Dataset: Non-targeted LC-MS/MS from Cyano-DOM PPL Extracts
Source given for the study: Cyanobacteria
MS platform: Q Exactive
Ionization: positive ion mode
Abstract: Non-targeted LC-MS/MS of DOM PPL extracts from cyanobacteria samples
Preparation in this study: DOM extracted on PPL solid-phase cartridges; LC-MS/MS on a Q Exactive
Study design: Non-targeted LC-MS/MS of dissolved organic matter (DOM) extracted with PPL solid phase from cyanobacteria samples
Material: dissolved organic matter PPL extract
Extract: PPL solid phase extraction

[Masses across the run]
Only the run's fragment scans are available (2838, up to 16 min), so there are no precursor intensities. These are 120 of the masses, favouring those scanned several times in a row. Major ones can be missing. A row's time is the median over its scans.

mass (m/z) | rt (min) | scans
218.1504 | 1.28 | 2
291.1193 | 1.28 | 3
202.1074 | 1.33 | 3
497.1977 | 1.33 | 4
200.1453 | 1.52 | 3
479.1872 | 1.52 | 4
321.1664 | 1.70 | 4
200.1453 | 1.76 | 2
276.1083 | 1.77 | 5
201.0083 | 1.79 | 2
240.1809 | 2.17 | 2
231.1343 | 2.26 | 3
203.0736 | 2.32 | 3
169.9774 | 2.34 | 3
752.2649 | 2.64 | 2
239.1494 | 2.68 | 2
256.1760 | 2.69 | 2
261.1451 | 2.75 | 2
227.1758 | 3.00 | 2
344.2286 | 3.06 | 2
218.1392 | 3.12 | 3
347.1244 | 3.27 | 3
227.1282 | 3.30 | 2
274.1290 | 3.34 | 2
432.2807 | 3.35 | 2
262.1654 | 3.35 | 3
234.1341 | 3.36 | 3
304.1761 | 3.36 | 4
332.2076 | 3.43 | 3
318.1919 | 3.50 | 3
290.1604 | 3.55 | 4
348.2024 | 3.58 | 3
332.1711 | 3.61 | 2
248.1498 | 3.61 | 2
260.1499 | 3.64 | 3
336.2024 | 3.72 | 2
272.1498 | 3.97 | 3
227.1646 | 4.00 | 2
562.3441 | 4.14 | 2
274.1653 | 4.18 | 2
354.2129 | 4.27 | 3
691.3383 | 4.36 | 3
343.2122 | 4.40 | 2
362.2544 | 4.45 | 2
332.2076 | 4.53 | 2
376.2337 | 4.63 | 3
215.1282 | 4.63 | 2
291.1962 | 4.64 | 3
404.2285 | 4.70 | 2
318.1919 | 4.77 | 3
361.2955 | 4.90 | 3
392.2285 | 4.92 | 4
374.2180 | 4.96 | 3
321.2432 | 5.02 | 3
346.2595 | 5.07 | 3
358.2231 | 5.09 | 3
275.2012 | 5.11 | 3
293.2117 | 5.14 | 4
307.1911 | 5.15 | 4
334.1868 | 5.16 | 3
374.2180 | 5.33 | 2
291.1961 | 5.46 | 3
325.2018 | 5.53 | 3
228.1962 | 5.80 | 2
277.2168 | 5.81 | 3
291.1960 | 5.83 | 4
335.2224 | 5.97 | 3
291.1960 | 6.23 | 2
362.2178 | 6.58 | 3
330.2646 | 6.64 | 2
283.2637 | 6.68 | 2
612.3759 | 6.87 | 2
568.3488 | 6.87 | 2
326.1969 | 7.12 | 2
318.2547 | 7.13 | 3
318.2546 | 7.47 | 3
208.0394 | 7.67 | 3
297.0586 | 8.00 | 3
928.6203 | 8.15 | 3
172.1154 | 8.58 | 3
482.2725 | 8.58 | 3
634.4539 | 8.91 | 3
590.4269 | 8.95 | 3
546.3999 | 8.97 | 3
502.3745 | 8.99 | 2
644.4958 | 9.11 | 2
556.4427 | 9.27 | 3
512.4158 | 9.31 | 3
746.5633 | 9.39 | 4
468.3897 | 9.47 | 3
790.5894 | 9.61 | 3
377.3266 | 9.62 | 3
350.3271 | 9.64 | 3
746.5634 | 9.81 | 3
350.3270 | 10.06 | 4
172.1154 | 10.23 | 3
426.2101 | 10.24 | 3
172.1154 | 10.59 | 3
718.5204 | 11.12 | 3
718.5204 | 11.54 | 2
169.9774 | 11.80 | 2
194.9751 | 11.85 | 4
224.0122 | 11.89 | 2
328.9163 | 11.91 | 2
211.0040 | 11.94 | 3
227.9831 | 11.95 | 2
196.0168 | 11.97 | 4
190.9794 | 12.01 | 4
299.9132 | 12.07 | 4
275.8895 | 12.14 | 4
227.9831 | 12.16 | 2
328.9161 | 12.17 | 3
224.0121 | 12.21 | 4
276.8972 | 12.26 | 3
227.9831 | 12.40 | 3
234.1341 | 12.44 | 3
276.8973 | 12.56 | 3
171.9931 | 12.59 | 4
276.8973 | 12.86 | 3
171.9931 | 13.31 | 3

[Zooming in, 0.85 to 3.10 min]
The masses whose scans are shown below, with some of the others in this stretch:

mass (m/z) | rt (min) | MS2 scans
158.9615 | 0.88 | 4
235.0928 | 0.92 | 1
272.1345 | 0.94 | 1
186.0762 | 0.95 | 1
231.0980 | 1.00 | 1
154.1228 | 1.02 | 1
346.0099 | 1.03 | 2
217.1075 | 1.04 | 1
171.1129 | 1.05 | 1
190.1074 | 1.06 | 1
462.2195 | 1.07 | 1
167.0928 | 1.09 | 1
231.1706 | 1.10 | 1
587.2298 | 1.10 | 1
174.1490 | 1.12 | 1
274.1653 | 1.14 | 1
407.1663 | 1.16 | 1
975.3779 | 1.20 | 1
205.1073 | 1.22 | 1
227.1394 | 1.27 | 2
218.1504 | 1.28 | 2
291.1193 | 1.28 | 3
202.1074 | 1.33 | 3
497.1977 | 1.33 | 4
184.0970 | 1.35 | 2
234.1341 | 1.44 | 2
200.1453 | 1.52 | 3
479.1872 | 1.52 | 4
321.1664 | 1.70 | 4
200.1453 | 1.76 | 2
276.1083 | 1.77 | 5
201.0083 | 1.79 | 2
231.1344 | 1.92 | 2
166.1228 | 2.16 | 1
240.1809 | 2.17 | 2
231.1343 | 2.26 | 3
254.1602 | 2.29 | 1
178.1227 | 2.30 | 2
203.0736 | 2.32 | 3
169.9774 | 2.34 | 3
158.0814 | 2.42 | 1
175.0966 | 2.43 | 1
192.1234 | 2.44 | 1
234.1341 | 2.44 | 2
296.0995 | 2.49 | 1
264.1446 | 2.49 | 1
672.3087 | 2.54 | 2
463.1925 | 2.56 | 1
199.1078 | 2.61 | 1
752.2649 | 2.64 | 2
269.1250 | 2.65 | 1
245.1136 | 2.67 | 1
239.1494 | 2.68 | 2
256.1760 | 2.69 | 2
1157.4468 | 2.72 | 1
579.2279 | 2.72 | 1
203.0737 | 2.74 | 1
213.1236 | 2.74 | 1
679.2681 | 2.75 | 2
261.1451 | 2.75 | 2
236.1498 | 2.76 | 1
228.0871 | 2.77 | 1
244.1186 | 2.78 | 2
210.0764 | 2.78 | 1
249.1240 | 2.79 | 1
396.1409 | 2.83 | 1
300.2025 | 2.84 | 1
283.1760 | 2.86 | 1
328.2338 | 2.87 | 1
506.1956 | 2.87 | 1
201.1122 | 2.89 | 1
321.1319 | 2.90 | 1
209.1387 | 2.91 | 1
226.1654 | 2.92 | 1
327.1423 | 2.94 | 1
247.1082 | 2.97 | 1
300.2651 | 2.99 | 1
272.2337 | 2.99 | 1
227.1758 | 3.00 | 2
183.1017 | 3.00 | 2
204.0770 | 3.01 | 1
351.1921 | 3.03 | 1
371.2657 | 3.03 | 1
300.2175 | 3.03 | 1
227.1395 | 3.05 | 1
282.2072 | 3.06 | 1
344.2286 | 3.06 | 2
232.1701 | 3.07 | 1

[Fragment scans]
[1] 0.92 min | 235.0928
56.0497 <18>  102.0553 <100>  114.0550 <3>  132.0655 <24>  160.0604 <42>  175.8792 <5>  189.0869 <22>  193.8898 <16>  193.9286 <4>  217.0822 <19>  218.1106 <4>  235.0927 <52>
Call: [M+H]+ of C8H14N2O6, probably Ethylenediaminetriacetic acid, O=C(O)CNCCN(CC(=O)O)CC(=O)O. (p = 0.70). Likely class: Carboxylic acids and derivatives.
Ranked candidates for C8H14N2O6 [M+H]+:
  Ethylenediaminetriacetic acid, O=C(O)CNCCN(CC(=O)O)CC(=O)O 0.70
  something else 0.30
Peak assignments:
  m/z 235.0927 C8H15N2O6+ precursor
  m/z 217.0822 C8H13N2O5+
  m/z 189.0869 C7H13N2O4+
  m/z 160.0604 C6H10NO4+
  m/z 132.0655 C5H10NO3+
  m/z 102.0553 C4H8NO2+
  m/z 56.0497 C3H6N+

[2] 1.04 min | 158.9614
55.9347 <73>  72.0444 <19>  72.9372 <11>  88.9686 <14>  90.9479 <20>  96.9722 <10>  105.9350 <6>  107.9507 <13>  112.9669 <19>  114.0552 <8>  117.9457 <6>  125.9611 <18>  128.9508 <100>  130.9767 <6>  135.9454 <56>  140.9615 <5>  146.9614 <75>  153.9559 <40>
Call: Likely salt cluster ion. (p = 0.80)

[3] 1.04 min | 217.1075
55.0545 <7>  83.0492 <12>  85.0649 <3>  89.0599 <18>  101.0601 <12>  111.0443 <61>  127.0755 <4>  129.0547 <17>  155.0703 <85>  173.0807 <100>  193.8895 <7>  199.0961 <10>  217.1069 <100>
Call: Tentatively Lactone G (AA-DEG), O=C1CCCCC(=O)OCCOCCO1 or a related isomer (C10H16O5, [M+H]+). (p = 0.62).
Ranked candidates for C10H16O5 [M+H]+:
  Lactone G (AA-DEG), O=C1CCCCC(=O)OCCOCCO1 0.31
  something else 0.69
Peak assignments:
  m/z 217.1069 C10H17O5+ precursor
  m/z 199.0961 C10H15O4+
  m/z 173.0807 C8H13O4+
  m/z 155.0703 C8H11O3+
  m/z 129.0547 C6H9O3+
  m/z 111.0443 C6H7O2+
  m/z 101.0601 C5H9O2+
  m/z 89.0599 C4H9O2+
  m/z 83.0492 C5H7O+
  m/z 55.0545 C4H7+

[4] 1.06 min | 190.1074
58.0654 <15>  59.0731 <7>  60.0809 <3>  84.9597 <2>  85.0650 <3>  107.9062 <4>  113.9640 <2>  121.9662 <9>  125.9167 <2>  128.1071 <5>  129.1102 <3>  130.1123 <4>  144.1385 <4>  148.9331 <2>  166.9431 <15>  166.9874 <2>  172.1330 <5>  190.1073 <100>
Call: Ion formula C8H16NO4+; adduct and structure open. This scan alone may not settle the call.

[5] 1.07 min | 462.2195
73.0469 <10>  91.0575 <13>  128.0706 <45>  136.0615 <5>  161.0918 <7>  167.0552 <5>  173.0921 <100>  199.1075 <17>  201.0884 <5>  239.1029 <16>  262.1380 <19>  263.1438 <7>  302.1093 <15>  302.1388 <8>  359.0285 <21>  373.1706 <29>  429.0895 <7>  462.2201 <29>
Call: Tentatively Ala-gamma-Glu-meso-Dap-Ala, CC(N)C(=O)NC(CCC(=O)NC(CCCC(N)C(=O)O)C(=O)NC(C)C(=O)O)C(=O)O or a related isomer (C18H31N5O9, [M+H]+). (p = 0.65). Likely class: Carboxylic acids and derivatives.
Peak assignments:
  m/z 462.2201 C18H32N5O9+ precursor
  m/z 373.1706 C15H25N4O7+
  m/z 302.1093 C10H16N5O6+
  m/z 239.1029 C11H15N2O4+
  m/z 199.1075 C9H15N2O3+
  m/z 173.0921 C7H13N2O3+
  m/z 167.0552 C5H11O6+
  m/z 161.0918 C6H13N2O3+
  m/z 128.0706 C6H10NO2+

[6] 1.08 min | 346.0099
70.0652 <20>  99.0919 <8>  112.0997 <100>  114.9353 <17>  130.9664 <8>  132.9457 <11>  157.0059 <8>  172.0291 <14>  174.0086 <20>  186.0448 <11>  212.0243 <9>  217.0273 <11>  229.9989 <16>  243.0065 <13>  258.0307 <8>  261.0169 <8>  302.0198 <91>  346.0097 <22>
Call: Probably not a sample metabolite as such: iron adduct ion, FeC10H14N2O8+. This scan alone may not settle the call. (p = 0.70)

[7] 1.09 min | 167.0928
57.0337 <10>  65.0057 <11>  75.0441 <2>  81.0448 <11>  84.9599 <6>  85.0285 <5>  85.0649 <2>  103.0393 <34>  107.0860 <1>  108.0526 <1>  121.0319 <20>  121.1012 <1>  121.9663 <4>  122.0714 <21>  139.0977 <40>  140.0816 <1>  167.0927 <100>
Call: [M+H]+ of C7H10N4O; best candidate, uncertain: 4-amino-5-formamidomethyl-2-methylpyrimidine, Cc1ncc(CNC=O)c(N)n1. This scan alone may not settle the call. (p = 0.60).
Ranked candidates for C7H10N4O [M+H]+:
  4-amino-5-formamidomethyl-2-methylpyrimidine, Cc1ncc(CNC=O)c(N)n1 0.60
  something else 0.40
Peak assignments:
  m/z 167.0927 C7H11N4O+ precursor
  m/z 139.0977 C6H11N4+
  m/z 122.0714 C6H8N3+
  m/z 85.0649 C5H9O+
  m/z 81.0448 C4H5N2+
  m/z 57.0337 C3H5O+

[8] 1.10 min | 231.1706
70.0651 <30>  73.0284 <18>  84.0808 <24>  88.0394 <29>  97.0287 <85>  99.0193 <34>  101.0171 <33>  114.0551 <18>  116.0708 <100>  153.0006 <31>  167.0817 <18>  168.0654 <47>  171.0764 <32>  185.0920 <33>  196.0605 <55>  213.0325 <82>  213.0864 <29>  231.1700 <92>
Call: Tentative composition C11H23N2O3+. This scan alone may not settle the call.

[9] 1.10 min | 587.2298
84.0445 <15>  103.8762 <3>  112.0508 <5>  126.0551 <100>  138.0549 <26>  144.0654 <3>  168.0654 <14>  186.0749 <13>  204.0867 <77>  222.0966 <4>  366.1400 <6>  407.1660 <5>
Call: Likely formula C22H38N2O16 ([M+H]+, ion C22H39N2O16+). (p = 0.99). Likely class: Organooxygen compounds.
Ranked candidates for C22H38N2O16 [M+H]+:
  beta-Gal-(1->3)-[beta-GlcNAc-(1->6)]-GalNAc, CC(=O)NC1C(OCC2OC(O)C(NC(C)=O)C(OC3OC(CO)C(O)C(O)C3O)C2O)OC(CO)C(O)C1O 0.22
  something else 0.78
Peak assignments:
  m/z 407.1660 C16H27N2O10+
  m/z 366.1400 C14H24NO10+
  m/z 204.0867 C8H14NO5+
  m/z 168.0654 C8H10NO3+
  m/z 138.0549 C7H8NO2+
  m/z 126.0551 C6H8NO2+
  m/z 84.0445 C4H6NO+

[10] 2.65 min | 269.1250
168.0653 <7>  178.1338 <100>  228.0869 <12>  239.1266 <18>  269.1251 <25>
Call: Candidate ion formulas, none certain: C11H17N4O4+ 0.71. The first would be C11H16N4O4 as [M+H]+. Under C11H17N4O4+: assigned ions: 178.1338 C10H16N3+, 168.0653 C8H10NO3+. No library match.

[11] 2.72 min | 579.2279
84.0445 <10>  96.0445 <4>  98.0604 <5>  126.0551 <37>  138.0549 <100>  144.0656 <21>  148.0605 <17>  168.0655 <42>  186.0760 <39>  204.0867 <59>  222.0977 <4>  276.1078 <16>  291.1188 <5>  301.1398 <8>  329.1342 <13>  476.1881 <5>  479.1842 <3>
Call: Fragments with one fitting formula: 144.0656 C6H10NO3+, 126.0551 C6H8NO2+, 84.0445 C4H6NO+. No formula scored well. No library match.

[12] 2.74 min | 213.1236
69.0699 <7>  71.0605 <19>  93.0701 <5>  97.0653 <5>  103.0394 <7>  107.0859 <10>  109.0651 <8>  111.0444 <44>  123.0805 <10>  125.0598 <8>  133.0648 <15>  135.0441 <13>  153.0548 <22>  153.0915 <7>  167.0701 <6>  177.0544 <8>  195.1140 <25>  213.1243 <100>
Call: Tentative composition C10H17N2O3+. (p = 0.65).
Peak assignments:
  m/z 213.1243 C10H17N2O3+ precursor
  m/z 167.0701 C9H11O3+
  m/z 153.0915 C9H13O2+
  m/z 153.0548 C8H9O3+
  m/z 135.0441 C8H7O2+
  m/z 133.0648 C9H9O+
  m/z 125.0598 C7H9O2+
  m/z 123.0805 C8H11O+
  m/z 111.0444 C6H7O2+
  m/z 109.0651 C7H9O+
  m/z 107.0859 C8H11+
  m/z 103.0394 C4H7O3+
  m/z 97.0653 C6H9O+
  m/z 93.0701 C7H9+
  m/z 71.0605 C3H7N2+
  m/z 69.0699 C5H9+

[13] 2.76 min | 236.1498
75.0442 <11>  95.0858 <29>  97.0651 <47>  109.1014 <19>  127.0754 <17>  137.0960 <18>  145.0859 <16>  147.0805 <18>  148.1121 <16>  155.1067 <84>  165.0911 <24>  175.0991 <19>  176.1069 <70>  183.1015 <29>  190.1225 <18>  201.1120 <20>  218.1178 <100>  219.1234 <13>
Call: Likely formula C10H18O5 ([M+NH4]+, ion C10H22NO5+). (p = 0.97).
Peak assignments:
  m/z 201.1120 C10H17O4+
  m/z 183.1015 C10H15O3+
  m/z 165.0911 C10H13O2+
  m/z 155.1067 C9H15O2+
  m/z 147.0805 C10H11O+
  m/z 145.0859 C7H13O3+
  m/z 137.0960 C9H13O+
  m/z 127.0754 C7H11O2+
  m/z 109.1014 C8H13+
  m/z 97.0651 C6H9O+
  m/z 95.0858 C7H11+
  m/z 75.0442 C3H7O2+

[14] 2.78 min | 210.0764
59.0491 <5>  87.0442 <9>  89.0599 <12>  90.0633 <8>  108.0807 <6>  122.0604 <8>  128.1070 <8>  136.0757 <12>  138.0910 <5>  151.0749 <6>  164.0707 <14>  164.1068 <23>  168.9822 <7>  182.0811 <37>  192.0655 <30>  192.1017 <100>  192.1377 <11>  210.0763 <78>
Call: Ion formula C10H12NO4+; adduct and structure open.

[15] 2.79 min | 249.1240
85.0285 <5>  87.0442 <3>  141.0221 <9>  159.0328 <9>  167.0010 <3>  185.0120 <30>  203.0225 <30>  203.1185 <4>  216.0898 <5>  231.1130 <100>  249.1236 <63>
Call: Tentative composition C13H17N2O3+. (p = 0.68).
Peak assignments:
  m/z 249.1236 C13H17N2O3+ precursor
  m/z 231.1130 C13H15N2O2+
  m/z 85.0285 C4H5O2+

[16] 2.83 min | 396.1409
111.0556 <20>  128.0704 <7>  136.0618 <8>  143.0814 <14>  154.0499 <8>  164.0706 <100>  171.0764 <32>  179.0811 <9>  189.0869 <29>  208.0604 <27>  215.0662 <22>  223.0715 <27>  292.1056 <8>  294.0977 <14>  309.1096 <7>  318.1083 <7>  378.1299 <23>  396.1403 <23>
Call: Tentative composition C17H22N3O8+. (p = 0.84).
Peak assignments:
  m/z 396.1403 C17H22N3O8+ precursor
  m/z 378.1299 C17H20N3O7+
  m/z 318.1083 C15H16N3O5+
  m/z 309.1096 C14H17N2O6+
  m/z 294.0977 C14H16NO6+
  m/z 223.0715 C10H11N2O4+
  m/z 215.0662 C8H11N2O5+
  m/z 208.0604 C10H10NO4+
  m/z 189.0869 C7H13N2O4+
  m/z 179.0811 C9H11N2O2+
  m/z 171.0764 C7H11N2O3+
  m/z 164.0706 C9H10NO2+
  m/z 154.0499 C7H8NO3+
  m/z 143.0814 C6H11N2O2+
  m/z 128.0704 C6H10NO2+
  m/z 111.0556 C5H7N2O+

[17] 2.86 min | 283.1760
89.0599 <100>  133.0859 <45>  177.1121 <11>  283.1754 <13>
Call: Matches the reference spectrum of Hexaethylene glycol. Formula C12H26O7, ion [M+H]+, structure OCCOCCOCCOCCOCCOCCO. (Organooxygen compounds).
Peak assignments:
  m/z 283.1754 C12H27O7+ precursor
  m/z 177.1121 C8H17O4+
  m/z 133.0859 C6H13O3+
  m/z 89.0599 C4H9O2+

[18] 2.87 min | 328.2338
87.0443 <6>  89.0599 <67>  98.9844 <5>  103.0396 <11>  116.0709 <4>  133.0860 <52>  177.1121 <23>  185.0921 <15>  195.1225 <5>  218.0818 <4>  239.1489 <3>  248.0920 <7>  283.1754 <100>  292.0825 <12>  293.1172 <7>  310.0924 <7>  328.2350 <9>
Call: [M+NH4]+ of C14H30O7; best candidate, uncertain: CCOCCOCCOCCOCCOCCOCCO. (p = 0.59). Likely class: Organooxygen compounds.
Ranked candidates for C14H30O7 [M+NH4]+:
  CCOCCOCCOCCOCCOCCOCCO 0.59
  something else 0.41
Peak assignments:
  m/z 328.2350 C14H34NO7+ precursor
  m/z 283.1754 C12H27O7+
  m/z 195.1225 C8H19O5+
  m/z 177.1121 C8H17O4+
  m/z 133.0860 C6H13O3+
  m/z 103.0396 C4H7O3+
  m/z 89.0599 C4H9O2+
  m/z 87.0443 C4H7O2+

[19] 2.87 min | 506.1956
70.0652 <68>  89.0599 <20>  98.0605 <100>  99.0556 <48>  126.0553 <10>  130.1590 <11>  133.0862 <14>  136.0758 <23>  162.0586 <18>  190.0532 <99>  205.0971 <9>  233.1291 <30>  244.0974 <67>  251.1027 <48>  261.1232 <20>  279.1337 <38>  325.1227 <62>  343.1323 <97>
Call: Fragments with one fitting formula: 136.0758 C8H10NO+, 133.0862 C6H13O3+, 130.1590 C8H20N+, 126.0553 C6H8NO2+, 99.0556 C4H7N2O+, 98.0605 C5H8NO+, 89.0599 C4H9O2+, 70.0652 C4H8N+. Often a marker: 136.0758 (tyrosine immonium), 89.0599 (polyethylene glycol unit), 70.0652 (proline immonium); isomers are possible. Candidate ion formulas, none certain: C24H32N3O7S+ 0.12. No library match.

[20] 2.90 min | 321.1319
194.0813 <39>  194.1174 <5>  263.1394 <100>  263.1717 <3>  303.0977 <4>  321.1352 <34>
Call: Elutes with scan 17, and the two masses fit one molecule, C12H26O7, as [M+H]+ there and [M+K]+ here. So this ion is probably C12H26KO7+.

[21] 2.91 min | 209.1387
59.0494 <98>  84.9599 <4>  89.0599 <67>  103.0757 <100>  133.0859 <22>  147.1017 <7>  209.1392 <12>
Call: [M+H]+ of C9H20O5, probably COCCOCCOCCOCCO. (p = 0.82). Likely class: Organooxygen compounds.
Ranked candidates for C9H20O5 [M+H]+:
  COCCOCCOCCOCCO 0.82
  something else 0.18
Peak assignments:
  m/z 209.1392 C9H21O5+ precursor
  m/z 147.1017 C7H15O3+
  m/z 133.0859 C6H13O3+
  m/z 103.0757 C5H11O2+
  m/z 89.0599 C4H9O2+
  m/z 59.0494 C3H7O+

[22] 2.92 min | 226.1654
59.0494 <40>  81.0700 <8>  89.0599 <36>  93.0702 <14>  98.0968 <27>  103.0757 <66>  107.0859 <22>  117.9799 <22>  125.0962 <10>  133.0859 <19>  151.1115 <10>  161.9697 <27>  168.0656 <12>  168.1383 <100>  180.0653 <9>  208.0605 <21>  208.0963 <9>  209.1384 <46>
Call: Appears at about the same time as scan 21, and the two masses fit one molecule, C9H20O5, as [M+H]+ there and [M+NH4]+ here. The ion is then C9H24NO5+.
Peak assignments:
  m/z 209.1384 C9H21O5+
  m/z 133.0859 C6H13O3+
  m/z 125.0962 C8H13O+
  m/z 107.0859 C8H11+
  m/z 103.0757 C5H11O2+
  m/z 93.0702 C7H9+
  m/z 89.0599 C4H9O2+
  m/z 81.0700 C6H9+
  m/z 59.0494 C3H7O+

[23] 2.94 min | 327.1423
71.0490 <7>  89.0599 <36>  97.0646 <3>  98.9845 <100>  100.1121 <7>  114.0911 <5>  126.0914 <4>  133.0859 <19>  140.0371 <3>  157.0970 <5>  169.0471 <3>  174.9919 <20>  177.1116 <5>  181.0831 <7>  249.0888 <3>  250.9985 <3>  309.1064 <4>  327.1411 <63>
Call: Tentative composition C14H24NaO7+. (p = 0.65).
Peak assignments:
  m/z 327.1411 C14H24NaO7+ precursor
  m/z 181.0831 C8H14NaO3+
  m/z 177.1116 C8H17O4+
  m/z 133.0859 C6H13O3+
  m/z 89.0599 C4H9O2+
  m/z 71.0490 C4H7O+

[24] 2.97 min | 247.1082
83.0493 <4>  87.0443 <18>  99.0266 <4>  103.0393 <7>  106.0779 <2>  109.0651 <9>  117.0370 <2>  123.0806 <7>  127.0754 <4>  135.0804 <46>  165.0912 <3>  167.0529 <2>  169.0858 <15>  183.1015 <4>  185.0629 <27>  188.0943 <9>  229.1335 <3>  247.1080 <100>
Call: Tentative composition C13H15N2O3+. (p = 0.79).
Peak assignments:
  m/z 247.1080 C13H15N2O3+ precursor
  m/z 188.0943 C11H12N2O+•
  m/z 169.0858 C9H13O3+
  m/z 165.0912 C10H13O2+
  m/z 135.0804 C9H11O+
  m/z 127.0754 C7H11O2+
  m/z 123.0806 C8H11O+
  m/z 109.0651 C7H9O+
  m/z 103.0393 C4H7O3+
  m/z 87.0443 C4H7O2+
  m/z 83.0493 C5H7O+

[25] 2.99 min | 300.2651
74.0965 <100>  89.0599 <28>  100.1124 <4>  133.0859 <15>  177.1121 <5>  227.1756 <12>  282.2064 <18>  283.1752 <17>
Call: Fragments with one fitting formula: 89.0599 C4H9O2+, 74.0965 C4H12N+. Often a marker: 89.0599 (polyethylene glycol unit); isomers are possible. No formula scored well. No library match.

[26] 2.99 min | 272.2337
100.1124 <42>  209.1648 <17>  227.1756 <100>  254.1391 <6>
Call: Mass differences fit C2H7N to 227.1756. Fragments with one fitting formula: 100.1124 C6H14N+. Candidate ion formulas, none certain: C14H30N3O2+ 0.34. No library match.

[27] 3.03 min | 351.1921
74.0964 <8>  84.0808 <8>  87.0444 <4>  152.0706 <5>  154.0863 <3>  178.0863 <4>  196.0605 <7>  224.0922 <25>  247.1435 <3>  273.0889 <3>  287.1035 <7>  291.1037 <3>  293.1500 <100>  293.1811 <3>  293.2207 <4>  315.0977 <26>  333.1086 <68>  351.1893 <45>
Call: Fragments with one fitting formula: 84.0808 C5H10N+, 74.0964 C4H12N+. No formula scored well. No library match.

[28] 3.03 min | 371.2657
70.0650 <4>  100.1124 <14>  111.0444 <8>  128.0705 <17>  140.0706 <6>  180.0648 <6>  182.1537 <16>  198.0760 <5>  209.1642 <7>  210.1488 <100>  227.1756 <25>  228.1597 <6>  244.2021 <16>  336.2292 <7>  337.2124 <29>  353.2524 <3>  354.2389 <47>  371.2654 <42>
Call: [M+H]+ of C18H34N4O4, probably N'-[6-[(6-amino-6-oxohexanoyl)amino]hexyl]hexanediamide, NC(=O)CCCCC(=O)NCCCCCCNC(=O)CCCCC(N)=O. (p = 0.75).
Ranked candidates for C18H34N4O4 [M+H]+:
  N'-[6-[(6-amino-6-oxohexanoyl)amino]hexyl]hexanediamide, NC(=O)CCCCC(=O)NCCCCCCNC(=O)CCCCC(N)=O 0.75
  something else 0.25
Peak assignments:
  m/z 371.2654 C18H35N4O4+ precursor
  m/z 354.2389 C18H32N3O4+
  m/z 336.2292 C18H30N3O3+
  m/z 244.2021 C12H26N3O2+
  m/z 228.1597 C12H22NO3+
  m/z 227.1756 C12H23N2O2+
  m/z 210.1488 C12H20NO2+
  m/z 209.1642 C12H21N2O+
  m/z 198.0760 C9H12NO4+
  m/z 182.1537 C11H20NO+
  m/z 180.0648 C9H10NO3+
  m/z 140.0706 C7H10NO2+
  m/z 128.0705 C6H10NO2+
  m/z 111.0444 C6H7O2+
  m/z 100.1124 C6H14N+
  m/z 70.0650 C4H8N+

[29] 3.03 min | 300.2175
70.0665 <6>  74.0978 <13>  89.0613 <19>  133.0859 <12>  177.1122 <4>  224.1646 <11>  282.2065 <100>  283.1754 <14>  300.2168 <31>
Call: Likely formula C16H29NO4 ([M+H]+, ion C16H30NO4+). (p = 0.76).
Peak assignments:
  m/z 300.2168 C16H30NO4+ precursor
  m/z 282.2065 C16H28NO3+
  m/z 224.1646 C13H22NO2+

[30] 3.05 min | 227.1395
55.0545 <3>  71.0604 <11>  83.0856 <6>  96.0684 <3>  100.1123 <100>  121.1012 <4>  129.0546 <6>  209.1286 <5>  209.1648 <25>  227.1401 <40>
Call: Tentative composition C11H19N2O3+. (p = 0.54).
Peak assignments:
  m/z 227.1401 C11H19N2O3+ precursor
  m/z 209.1286 C11H17N2O2+
  m/z 129.0546 C6H9O3+
  m/z 100.1123 C6H14N+
  m/z 83.0856 C6H11+
  m/z 71.0604 C3H7N2+

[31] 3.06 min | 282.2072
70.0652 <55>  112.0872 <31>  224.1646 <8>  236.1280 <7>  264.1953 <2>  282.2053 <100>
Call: Elutes with scan 29, and the two masses fit one molecule, C16H29NO4, as [M+H]+ there and [M+H-H2O]+ here. So this ion is probably C16H28NO3+.
Peak assignments:
  m/z 282.2053 C16H28NO3+ precursor
  m/z 224.1646 C13H22NO2+
  m/z 70.0652 C4H8N+

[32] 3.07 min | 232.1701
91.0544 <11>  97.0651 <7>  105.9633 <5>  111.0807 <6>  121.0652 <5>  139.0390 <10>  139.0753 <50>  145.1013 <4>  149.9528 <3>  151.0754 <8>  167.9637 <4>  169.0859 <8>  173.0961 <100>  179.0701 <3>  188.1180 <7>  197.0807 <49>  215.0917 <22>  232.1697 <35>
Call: Ion formula C15H22NO+; adduct and structure open.

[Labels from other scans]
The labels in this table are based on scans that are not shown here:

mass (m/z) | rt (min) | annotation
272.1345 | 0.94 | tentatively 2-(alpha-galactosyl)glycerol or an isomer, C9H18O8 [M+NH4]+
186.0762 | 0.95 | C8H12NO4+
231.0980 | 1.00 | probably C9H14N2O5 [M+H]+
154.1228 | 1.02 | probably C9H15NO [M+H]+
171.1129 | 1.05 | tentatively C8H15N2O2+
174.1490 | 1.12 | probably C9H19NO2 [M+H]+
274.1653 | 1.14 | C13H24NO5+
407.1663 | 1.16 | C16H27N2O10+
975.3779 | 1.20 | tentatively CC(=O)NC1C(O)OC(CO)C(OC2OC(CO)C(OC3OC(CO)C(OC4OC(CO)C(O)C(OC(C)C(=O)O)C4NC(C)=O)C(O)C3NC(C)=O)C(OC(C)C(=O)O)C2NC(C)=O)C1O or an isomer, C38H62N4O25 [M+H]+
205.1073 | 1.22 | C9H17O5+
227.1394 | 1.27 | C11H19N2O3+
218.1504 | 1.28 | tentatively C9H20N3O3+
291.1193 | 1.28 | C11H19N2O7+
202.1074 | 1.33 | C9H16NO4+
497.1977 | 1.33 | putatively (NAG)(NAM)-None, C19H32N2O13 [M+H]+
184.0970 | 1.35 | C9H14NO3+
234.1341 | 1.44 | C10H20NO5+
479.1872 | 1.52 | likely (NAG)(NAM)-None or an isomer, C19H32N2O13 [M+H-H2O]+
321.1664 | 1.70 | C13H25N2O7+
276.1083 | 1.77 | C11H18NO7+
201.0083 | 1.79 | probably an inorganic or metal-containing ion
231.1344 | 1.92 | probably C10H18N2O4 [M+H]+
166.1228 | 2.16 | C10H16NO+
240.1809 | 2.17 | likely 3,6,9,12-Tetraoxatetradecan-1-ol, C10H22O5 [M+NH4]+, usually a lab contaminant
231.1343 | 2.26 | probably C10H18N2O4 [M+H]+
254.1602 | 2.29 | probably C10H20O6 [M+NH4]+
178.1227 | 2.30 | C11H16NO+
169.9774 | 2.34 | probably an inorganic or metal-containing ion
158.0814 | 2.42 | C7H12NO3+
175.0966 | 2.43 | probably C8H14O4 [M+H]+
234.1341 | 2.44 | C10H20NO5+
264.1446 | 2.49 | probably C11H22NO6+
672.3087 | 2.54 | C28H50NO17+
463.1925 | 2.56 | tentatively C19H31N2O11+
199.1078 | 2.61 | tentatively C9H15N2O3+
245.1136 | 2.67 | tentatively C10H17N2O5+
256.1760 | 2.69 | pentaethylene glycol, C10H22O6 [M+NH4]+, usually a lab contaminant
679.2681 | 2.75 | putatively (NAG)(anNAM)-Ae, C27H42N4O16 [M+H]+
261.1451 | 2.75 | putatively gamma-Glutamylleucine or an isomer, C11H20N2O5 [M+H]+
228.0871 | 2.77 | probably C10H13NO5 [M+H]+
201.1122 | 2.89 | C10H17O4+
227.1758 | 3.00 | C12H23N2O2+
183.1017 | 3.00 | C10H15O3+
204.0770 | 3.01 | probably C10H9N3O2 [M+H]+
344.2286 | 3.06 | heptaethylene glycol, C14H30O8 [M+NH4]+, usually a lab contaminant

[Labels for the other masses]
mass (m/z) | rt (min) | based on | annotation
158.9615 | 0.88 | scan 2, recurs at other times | probably a salt cluster ion (perhaps background, or a peak's tail)
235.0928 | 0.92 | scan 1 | likely Ethylenediaminetriacetic acid, C8H14N2O6 [M+H]+
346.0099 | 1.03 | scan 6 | probably an iron adduct ion
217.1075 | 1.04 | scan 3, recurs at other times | tentatively Lactone G (AA-DEG) or an isomer, C10H16O5 [M+H]+, usually a lab contaminant (perhaps background, or a peak's tail)
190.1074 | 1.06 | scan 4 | probably C8H16NO4+
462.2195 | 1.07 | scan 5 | tentatively Ala-gamma-Glu-meso-Dap-Ala or an isomer, C18H31N5O9 [M+H]+
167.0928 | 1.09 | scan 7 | tentatively 4-amino-5-formamidomethyl-2-methylpyrimidine, C7H10N4O [M+H]+
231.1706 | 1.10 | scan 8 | tentatively C11H23N2O3+
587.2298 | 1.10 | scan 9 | probably C22H38N2O16 [M+H]+
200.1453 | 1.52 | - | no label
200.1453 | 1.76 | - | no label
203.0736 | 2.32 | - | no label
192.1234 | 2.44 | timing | probably [M+NH4]+ of the molecule that gives 175.0966 (C8H14O4)
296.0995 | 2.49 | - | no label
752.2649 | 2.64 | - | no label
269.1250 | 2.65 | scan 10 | no label
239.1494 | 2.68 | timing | probably [M+H]+ of the molecule that gives 256.1760 (pentaethylene glycol), usually a lab contaminant
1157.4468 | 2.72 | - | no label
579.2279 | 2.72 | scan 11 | no label
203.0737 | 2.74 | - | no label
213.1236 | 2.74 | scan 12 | tentatively C10H17N2O3+
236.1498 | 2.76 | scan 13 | probably C10H18O5 [M+NH4]+
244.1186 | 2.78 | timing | probably [M+H-NH3]+ of the molecule that gives 261.1451 (putatively gamma-Glutamylleucine or an isomer)
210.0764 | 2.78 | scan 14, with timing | probably [M+H-H2O]+ of the molecule that gives 228.0871 (C10H13NO5)
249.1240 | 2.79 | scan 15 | tentatively C13H17N2O3+
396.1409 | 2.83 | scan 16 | tentatively C17H22N3O8+
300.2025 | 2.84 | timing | probably [M+NH4]+ of the molecule that gives 283.1760 (putatively Hexaethylene glycol), usually a lab contaminant
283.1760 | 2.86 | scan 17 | putatively Hexaethylene glycol, C12H26O7 [M+H]+, usually a lab contaminant
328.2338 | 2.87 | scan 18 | tentatively CCOCCOCCOCCOCCOCCOCCO, C14H30O7 [M+NH4]+, usually a lab contaminant
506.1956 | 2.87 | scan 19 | no label
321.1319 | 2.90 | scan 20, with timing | probably [M+K]+ of the molecule that gives 283.1760 (putatively Hexaethylene glycol), usually a lab contaminant
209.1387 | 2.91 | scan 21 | likely COCCOCCOCCOCCO, C9H20O5 [M+H]+, usually a lab contaminant
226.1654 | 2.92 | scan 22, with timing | probably [M+NH4]+ of the molecule that gives 209.1387 (likely COCCOCCOCCOCCO), usually a lab contaminant
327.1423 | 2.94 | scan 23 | tentatively C14H24NaO7+
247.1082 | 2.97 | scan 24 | tentatively C13H15N2O3+
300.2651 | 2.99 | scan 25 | no label
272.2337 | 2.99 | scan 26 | no label
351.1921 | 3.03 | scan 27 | no label
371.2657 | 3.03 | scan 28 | likely N'-[6-[(6-amino-6-oxohexanoyl)amino]hexyl]hexanediamide, C18H34N4O4 [M+H]+, usually a lab contaminant
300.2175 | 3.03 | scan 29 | probably C16H29NO4 [M+H]+
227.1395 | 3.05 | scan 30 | tentatively C11H19N2O3+
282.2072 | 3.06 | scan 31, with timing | probably [M+H-H2O]+ of the molecule that gives 300.2175 (C16H29NO4)
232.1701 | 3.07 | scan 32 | probably C15H22NO+

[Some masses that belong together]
- At 2.43 min, 2 masses probably come from one molecule, C8H14O4: 175.0966 [M+H]+ and 192.1234 [M+NH4]+.
- At 2.69 min, 2 masses probably come from one molecule, pentaethylene glycol (C10H22O6), usually a lab contaminant: 256.1760 [M+NH4]+ and 239.1494 [M+H]+.
- At 2.75 min, 2 masses probably come from one molecule, putatively gamma-Glutamylleucine or an isomer (C11H20N2O5): 261.1451 [M+H]+ and 244.1186 [M+H-NH3]+.
- At 2.77 min, 2 masses probably come from one molecule, C10H13NO5: 228.0871 [M+H]+ and 210.0764 [M+H-H2O]+.
- At 2.86 min, 3 masses probably come from one molecule, putatively Hexaethylene glycol (C12H26O7), usually a lab contaminant: 283.1760 [M+H]+, 300.2025 [M+NH4]+ and 321.1319 [M+K]+.
- At 2.91 min, 2 masses probably come from one molecule, likely COCCOCCOCCOCCO (C9H20O5), usually a lab contaminant: 209.1387 [M+H]+ and 226.1654 [M+NH4]+.
- At 3.03 min, 2 masses probably come from one molecule, C16H29NO4: 300.2175 [M+H]+ and 282.2072 [M+H-H2O]+.